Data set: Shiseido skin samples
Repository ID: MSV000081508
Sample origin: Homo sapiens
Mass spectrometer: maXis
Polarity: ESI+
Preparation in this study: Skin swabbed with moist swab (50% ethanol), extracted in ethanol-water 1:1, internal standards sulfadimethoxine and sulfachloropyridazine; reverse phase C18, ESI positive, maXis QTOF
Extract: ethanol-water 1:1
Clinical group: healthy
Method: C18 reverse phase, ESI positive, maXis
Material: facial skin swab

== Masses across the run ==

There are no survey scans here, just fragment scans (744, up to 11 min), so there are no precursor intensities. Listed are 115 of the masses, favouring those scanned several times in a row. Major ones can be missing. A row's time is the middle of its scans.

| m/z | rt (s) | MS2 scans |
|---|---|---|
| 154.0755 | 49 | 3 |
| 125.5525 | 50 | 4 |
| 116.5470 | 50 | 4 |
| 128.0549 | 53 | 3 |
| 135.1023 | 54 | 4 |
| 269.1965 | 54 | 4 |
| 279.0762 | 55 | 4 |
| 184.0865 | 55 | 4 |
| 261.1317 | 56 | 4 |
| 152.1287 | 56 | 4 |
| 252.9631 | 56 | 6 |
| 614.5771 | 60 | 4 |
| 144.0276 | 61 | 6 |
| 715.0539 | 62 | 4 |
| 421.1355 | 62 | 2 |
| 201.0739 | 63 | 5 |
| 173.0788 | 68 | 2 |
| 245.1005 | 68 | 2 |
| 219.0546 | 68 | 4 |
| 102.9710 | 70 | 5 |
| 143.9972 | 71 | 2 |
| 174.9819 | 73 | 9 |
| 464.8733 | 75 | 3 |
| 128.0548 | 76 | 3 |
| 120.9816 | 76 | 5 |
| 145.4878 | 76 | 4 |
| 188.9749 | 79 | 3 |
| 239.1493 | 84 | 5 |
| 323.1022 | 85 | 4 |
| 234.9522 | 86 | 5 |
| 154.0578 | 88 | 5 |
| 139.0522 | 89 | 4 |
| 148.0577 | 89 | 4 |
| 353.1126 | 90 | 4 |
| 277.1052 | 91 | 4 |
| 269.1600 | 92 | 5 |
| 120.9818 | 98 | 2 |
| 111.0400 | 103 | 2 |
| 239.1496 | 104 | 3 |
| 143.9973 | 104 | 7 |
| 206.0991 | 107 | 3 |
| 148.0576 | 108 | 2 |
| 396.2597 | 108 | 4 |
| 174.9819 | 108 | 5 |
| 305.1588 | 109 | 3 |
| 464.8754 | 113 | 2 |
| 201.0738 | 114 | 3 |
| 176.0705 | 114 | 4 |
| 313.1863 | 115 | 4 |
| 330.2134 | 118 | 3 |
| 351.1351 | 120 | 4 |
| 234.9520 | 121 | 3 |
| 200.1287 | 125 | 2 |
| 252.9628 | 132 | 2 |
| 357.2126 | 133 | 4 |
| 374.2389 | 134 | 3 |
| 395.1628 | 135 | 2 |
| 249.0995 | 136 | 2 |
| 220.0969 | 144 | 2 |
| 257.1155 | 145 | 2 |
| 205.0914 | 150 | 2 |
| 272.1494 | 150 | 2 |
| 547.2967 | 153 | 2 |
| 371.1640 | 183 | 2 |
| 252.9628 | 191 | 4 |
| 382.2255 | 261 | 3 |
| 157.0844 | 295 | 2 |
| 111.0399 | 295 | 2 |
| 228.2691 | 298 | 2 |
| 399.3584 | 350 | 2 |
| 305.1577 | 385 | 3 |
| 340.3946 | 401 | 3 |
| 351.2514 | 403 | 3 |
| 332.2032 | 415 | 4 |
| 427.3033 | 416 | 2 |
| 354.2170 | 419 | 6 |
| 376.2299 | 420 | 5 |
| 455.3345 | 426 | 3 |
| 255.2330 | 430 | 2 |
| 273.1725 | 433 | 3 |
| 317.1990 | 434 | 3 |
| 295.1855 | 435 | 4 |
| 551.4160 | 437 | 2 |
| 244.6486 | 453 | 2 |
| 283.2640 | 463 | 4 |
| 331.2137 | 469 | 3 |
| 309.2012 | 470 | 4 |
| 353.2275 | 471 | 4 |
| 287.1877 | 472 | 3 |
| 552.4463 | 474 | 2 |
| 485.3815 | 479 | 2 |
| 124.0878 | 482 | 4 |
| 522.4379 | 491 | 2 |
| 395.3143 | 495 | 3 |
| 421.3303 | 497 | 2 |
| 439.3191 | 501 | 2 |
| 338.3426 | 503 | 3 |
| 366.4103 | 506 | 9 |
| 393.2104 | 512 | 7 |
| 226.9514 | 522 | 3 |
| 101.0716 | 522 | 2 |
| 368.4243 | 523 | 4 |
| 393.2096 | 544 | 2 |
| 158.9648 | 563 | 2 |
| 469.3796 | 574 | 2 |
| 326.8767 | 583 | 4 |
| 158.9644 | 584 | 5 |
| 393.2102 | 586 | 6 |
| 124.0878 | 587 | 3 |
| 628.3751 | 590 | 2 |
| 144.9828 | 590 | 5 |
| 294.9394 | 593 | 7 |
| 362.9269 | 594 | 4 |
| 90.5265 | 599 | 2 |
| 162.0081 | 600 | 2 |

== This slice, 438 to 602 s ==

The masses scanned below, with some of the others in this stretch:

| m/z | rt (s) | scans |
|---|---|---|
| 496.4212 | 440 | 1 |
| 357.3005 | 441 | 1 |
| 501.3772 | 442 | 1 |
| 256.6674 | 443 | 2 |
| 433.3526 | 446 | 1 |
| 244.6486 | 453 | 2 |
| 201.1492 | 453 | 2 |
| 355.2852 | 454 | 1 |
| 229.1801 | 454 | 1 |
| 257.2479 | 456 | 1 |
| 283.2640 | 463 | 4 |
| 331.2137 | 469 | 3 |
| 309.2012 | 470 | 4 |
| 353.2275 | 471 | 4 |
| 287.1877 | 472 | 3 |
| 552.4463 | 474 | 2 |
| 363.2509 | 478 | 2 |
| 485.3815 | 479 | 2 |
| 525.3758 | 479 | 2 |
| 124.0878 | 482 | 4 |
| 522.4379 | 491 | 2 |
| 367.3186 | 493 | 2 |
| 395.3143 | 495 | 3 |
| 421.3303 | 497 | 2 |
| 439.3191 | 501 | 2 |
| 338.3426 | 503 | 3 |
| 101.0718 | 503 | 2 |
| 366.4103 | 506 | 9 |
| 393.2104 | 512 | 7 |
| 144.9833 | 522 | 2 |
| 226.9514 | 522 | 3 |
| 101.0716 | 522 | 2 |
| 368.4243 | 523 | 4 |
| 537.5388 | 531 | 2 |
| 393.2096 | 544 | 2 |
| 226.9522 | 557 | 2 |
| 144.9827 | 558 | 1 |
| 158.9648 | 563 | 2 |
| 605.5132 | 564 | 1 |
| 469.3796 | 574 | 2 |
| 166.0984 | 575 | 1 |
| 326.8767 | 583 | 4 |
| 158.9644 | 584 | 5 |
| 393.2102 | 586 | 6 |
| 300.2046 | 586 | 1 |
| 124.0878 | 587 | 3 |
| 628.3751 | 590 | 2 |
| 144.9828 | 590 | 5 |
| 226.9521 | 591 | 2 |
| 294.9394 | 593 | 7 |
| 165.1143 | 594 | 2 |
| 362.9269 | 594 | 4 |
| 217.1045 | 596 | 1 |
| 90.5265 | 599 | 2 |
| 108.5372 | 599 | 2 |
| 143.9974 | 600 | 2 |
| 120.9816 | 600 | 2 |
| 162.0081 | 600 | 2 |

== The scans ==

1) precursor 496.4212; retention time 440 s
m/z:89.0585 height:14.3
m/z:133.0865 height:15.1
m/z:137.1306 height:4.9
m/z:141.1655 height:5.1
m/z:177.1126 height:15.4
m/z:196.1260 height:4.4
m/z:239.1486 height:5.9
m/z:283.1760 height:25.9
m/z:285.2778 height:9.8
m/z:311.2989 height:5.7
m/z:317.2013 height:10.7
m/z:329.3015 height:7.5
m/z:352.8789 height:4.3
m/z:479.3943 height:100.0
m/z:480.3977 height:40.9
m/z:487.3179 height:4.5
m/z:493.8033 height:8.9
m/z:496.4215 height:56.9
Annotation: Losses from the precursor: NH3 to 479.3943. Assigned ions: 479.3943 C26H55O7+, 283.1760 C12H27O7+, 239.1486 C10H23O6+, 141.1655 C10H21+. Tentatively 3,6,9,12,15,18-Hexaoxadotriacontan-1-ol, CCCCCCCCCCCCCCOCCOCCOCCOCCOCCOCCO or a related isomer (C26H54O7, [M+NH4]+). Confidence 0.63.

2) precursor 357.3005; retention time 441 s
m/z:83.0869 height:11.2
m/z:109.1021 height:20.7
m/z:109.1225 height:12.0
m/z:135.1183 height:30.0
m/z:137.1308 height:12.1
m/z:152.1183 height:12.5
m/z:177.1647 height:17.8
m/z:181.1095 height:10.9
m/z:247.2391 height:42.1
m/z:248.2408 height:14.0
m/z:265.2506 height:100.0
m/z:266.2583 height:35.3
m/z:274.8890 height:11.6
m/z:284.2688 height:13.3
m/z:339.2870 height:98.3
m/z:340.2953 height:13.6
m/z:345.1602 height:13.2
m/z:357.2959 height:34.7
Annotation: Losses from the precursor: H2O to 339.2870. Fragment formulas: 339.2870 C21H39O3+, 265.2506 C18H33O+, 177.1647 C13H21+, 137.1308 C10H17+, 135.1183 C10H15+, 109.1021 C8H13+. C21H41O4+; most likely C21H40O4 as [M+H]+. No structure assigned. Confidence 0.77.

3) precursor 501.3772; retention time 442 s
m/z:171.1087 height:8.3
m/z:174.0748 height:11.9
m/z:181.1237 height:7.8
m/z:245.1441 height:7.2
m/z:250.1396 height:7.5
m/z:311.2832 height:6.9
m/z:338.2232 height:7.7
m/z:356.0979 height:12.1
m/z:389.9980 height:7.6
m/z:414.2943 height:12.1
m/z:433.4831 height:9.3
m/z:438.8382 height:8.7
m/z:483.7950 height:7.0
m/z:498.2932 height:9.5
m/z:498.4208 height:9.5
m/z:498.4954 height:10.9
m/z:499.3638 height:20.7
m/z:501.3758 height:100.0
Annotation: Comes out with scan 1, and the two masses fit one molecule, C26H54O7, as [M+NH4]+ there and [M+Na]+ here. The ion is then C26H54NaO7+.

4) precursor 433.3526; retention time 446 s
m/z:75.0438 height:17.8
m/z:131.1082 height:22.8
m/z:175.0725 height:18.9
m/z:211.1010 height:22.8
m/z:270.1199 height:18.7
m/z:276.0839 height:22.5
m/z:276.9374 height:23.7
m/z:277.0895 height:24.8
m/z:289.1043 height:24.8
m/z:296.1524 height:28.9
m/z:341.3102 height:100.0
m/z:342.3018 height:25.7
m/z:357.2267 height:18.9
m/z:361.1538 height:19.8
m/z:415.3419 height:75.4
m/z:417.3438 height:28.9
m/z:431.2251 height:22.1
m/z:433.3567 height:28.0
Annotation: Losses from the precursor: H2O to 415.3419. Best ion formula, uncertain: C24H49O6+. A better scan would help confirm this. Some main peaks are unassigned, so the spectrum may be mixed.

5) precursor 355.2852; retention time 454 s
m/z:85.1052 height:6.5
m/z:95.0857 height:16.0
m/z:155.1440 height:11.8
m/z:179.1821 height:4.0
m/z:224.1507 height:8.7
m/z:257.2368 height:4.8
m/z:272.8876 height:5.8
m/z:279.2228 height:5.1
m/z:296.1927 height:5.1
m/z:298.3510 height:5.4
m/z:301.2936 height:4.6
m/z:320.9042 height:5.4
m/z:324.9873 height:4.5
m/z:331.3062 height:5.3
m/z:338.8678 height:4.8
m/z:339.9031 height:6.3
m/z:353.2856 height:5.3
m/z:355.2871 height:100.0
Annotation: Assigned product ions: 155.1440 C10H19O+, 95.0857 C7H11+. Best ion formula, uncertain: C21H39O4+.

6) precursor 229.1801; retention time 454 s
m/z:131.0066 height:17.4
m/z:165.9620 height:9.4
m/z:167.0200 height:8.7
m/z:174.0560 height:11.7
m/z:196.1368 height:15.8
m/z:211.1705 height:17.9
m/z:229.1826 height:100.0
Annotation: Losses from the precursor: H2O to 211.1705. Best ion formula, uncertain: C13H25O3+.

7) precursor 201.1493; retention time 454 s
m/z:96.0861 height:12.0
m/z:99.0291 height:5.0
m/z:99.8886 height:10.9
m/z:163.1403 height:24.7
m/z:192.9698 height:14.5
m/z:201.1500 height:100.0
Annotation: Best ion formula, uncertain: C11H21O3+. A better scan would help confirm this.

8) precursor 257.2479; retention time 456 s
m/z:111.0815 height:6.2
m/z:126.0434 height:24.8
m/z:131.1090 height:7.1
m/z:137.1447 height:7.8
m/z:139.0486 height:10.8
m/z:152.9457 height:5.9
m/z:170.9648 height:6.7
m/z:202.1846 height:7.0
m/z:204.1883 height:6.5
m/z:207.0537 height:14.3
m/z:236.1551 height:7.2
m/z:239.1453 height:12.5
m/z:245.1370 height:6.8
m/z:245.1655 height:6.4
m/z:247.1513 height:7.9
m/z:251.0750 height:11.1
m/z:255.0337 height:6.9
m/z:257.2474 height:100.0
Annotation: Composition C16H33O2+; not identified further. A better scan would help confirm this.

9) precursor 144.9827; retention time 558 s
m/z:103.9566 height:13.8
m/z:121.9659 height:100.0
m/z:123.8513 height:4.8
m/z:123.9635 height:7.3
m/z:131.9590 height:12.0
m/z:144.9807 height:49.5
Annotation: Best ion formula, uncertain: C5H2N2NaS+. A better scan would help confirm this. Some main peaks are unassigned, so the spectrum may be mixed.

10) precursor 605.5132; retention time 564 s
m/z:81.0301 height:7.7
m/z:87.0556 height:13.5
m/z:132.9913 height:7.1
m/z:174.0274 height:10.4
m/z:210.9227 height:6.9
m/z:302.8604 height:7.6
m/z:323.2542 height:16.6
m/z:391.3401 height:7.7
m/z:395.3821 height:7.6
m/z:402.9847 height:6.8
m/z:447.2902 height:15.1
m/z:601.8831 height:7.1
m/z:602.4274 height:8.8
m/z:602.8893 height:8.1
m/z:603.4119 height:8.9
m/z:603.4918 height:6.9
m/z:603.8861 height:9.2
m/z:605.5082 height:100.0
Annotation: Composition C36H70NaO5+; not identified further. Another ion of the same compound would help confirm this.

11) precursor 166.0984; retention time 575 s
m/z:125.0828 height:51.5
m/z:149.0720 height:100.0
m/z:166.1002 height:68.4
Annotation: Losses from the precursor: NH3 to 149.0720. C8H12N3O+; most likely C8H11N3O as [M+H]+. No structure assigned. A better scan would help confirm this. Confidence 0.81.

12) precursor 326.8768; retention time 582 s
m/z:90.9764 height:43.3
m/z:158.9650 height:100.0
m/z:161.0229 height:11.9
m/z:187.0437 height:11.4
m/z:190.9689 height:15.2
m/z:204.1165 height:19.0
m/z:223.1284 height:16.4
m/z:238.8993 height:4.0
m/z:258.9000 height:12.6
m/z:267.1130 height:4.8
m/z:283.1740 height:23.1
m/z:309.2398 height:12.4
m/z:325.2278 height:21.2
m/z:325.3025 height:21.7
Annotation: Reads as salt cluster ion (C2H6O6Cl2Na4K+). A better scan would help confirm this. Confidence 0.94.

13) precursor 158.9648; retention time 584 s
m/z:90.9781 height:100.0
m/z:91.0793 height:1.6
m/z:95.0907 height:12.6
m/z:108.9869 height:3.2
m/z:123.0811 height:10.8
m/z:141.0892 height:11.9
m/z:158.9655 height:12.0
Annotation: Reads as salt cluster ion. A better scan would help confirm this. Confidence 0.95.

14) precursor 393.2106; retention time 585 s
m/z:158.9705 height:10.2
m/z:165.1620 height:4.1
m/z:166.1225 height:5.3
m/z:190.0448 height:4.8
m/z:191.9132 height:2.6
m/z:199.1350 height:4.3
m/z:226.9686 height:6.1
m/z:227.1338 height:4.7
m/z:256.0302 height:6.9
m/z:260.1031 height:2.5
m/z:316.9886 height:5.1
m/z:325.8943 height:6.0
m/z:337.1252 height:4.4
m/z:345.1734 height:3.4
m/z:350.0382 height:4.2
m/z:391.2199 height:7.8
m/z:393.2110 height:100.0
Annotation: Best ion formula, uncertain: C16H34NaO9+. Another ion of the same compound would help confirm this.

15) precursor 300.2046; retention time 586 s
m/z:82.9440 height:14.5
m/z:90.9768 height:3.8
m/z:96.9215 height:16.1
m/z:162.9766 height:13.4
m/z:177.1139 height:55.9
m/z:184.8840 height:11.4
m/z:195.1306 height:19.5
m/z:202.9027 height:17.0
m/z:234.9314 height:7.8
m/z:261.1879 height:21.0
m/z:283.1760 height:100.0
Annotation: Losses from the precursor: NH3 to 283.1760. Best ion formula, uncertain: C12H30NO7+. A better scan would help confirm this. Some main peaks are unassigned, so the spectrum may be mixed.

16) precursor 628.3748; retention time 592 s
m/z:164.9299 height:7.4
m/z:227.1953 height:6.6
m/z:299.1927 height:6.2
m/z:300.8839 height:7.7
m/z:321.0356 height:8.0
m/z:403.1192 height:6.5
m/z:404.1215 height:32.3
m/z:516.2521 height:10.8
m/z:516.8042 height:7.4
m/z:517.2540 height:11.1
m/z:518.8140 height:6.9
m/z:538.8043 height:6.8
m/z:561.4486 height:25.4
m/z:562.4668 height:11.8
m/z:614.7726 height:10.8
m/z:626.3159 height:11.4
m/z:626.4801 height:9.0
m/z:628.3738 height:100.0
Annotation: Assigned product ions: 516.2521 C30H34N3O5+, 404.1215 C22H18N3O5+. Tentatively Bemotrizinol, CCCCC(CC)COc1ccc(-c2nc(-c3ccc(OC)cc3)nc(-c3ccc(OCC(CC)CCCC)cc3O)n2)c(O)c1 (C38H49N3O5, [M+H]+).

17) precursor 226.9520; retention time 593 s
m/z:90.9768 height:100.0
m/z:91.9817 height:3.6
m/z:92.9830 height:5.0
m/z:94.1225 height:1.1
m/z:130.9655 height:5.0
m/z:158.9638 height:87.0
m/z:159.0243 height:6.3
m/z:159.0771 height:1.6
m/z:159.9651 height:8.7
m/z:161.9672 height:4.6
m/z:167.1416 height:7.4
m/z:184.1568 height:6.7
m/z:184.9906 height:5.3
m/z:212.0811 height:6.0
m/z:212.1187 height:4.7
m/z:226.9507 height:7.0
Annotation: Reads as salt cluster ion. A better scan would help confirm this. Confidence 0.95.

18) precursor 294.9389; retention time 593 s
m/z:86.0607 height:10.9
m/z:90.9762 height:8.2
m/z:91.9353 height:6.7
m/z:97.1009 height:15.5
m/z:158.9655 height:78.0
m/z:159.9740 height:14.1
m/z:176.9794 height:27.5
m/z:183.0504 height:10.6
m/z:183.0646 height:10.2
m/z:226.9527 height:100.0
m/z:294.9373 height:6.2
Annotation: Reads as salt cluster ion. A better scan would help confirm this. Confidence 0.94.

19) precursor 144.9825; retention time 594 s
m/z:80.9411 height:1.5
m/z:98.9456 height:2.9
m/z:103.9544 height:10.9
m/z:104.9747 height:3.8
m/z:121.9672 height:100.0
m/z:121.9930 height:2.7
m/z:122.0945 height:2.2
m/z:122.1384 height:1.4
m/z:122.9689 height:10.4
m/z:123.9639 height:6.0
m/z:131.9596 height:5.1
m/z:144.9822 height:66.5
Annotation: Reads as inorganic or metal-containing ion. Confidence 0.80.

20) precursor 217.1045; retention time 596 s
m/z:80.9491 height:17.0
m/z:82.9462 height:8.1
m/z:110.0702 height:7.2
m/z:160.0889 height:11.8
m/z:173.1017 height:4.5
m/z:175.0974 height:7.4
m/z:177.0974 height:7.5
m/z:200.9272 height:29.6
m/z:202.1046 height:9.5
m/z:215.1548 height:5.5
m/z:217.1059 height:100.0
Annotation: Reads as inorganic or metal-containing ion. A better scan would help confirm this. Confidence 0.77.

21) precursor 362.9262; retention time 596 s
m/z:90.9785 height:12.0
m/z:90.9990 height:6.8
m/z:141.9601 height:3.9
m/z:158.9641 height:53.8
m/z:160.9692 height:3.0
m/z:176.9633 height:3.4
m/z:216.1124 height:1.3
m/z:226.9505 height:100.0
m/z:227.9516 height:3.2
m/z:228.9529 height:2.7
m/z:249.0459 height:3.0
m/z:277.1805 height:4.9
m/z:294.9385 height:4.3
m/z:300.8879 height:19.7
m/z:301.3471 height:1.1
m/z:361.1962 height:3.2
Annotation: Reads as salt cluster ion. Confidence 0.80.

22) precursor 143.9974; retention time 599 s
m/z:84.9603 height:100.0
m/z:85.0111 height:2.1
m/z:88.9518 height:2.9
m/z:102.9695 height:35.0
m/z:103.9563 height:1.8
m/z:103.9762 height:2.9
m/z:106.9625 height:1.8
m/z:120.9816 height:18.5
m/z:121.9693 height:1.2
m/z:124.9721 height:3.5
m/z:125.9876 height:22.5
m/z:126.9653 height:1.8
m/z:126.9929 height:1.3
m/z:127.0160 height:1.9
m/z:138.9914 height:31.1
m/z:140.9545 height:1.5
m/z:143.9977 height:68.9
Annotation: Reads as inorganic or metal-containing ion. Confidence 0.80.

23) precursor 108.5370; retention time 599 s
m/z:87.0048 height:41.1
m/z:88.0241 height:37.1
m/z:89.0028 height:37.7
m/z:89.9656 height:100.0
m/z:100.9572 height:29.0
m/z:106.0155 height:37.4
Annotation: Reads as inorganic or metal-containing ion. A better scan would help confirm this. Confidence 0.78.

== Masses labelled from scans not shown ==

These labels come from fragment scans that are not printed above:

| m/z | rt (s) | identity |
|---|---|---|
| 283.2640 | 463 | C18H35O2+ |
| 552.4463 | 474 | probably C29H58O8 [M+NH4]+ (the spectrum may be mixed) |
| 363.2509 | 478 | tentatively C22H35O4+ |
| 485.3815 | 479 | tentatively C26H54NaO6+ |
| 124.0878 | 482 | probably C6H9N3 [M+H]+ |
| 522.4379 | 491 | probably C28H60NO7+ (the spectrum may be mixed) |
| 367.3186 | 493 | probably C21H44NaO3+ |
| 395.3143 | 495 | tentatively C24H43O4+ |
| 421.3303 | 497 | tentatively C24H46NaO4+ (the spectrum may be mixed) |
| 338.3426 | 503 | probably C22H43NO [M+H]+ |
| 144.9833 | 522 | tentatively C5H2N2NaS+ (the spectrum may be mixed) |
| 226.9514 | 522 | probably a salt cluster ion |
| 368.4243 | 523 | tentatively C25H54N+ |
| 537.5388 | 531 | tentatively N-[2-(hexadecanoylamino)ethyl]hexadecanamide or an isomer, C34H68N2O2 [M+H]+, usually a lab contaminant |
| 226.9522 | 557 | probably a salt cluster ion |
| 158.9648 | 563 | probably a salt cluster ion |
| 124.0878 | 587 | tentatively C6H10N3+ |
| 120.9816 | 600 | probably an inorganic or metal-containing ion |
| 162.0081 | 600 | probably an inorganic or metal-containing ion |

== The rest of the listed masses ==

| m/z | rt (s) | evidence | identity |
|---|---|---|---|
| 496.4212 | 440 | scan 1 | tentatively 3,6,9,12,15,18-Hexaoxadotriacontan-1-ol or an isomer, C26H54O7 [M+NH4]+, usually a lab contaminant |
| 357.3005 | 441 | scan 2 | probably C21H40O4 [M+H]+ |
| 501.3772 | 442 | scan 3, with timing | probably [M+Na]+ of the molecule that gives 496.4212 (tentatively 3,6,9,12,15,18-Hexaoxadotriacontan-1-ol or an isomer), usually a lab contaminant |
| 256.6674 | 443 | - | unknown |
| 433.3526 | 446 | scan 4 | tentatively C24H49O6+ (the spectrum may be mixed) |
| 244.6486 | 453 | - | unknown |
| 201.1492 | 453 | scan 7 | tentatively C11H21O3+ |
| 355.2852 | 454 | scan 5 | tentatively C21H39O4+ |
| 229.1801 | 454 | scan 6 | tentatively C13H25O3+ |
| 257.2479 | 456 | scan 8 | probably C16H33O2+ |
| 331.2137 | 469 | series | likely an ethoxylated polymer, one of a series 44.026 Da apart in neutral mass |
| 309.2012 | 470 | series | likely an ethoxylated polymer, one of a series 44.026 Da apart in neutral mass |
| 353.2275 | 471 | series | likely an ethoxylated polymer, one of a series 44.026 Da apart in neutral mass |
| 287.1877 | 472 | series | likely an ethoxylated polymer, one of a series 44.026 Da apart in neutral mass |
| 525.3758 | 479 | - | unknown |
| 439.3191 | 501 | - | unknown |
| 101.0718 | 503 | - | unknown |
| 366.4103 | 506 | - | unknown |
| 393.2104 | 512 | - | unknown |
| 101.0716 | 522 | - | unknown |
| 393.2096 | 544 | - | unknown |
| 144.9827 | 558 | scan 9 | tentatively C5H2N2NaS+ (the spectrum may be mixed) |
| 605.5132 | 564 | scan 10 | probably C36H70NaO5+ |
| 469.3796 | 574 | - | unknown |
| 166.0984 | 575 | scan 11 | probably C8H11N3O [M+H]+ |
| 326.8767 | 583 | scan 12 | probably a salt cluster ion |
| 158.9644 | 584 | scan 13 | probably a salt cluster ion |
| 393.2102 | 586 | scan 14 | tentatively C16H34NaO9+ |
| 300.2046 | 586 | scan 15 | tentatively C12H30NO7+ (the spectrum may be mixed) |
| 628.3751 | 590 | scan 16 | tentatively Bemotrizinol, C38H49N3O5 [M+H]+, usually a lab contaminant |
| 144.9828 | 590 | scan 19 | probably an inorganic or metal-containing ion |
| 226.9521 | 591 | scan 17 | probably a salt cluster ion |
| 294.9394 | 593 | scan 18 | probably a salt cluster ion |
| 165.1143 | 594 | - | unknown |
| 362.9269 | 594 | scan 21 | probably a salt cluster ion |
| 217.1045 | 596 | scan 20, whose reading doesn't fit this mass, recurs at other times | unknown (perhaps background, or a peak's tail) |
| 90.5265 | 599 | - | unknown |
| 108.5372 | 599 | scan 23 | probably an inorganic or metal-containing ion |
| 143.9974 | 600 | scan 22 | probably an inorganic or metal-containing ion |

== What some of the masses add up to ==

- At 440 s, 2 masses probably come from one molecule, tentatively 3,6,9,12,15,18-Hexaoxadotriacontan-1-ol or an isomer (C26H54O7), usually a lab contaminant: 496.4212 [M+NH4]+ and 501.3772 [M+Na]+.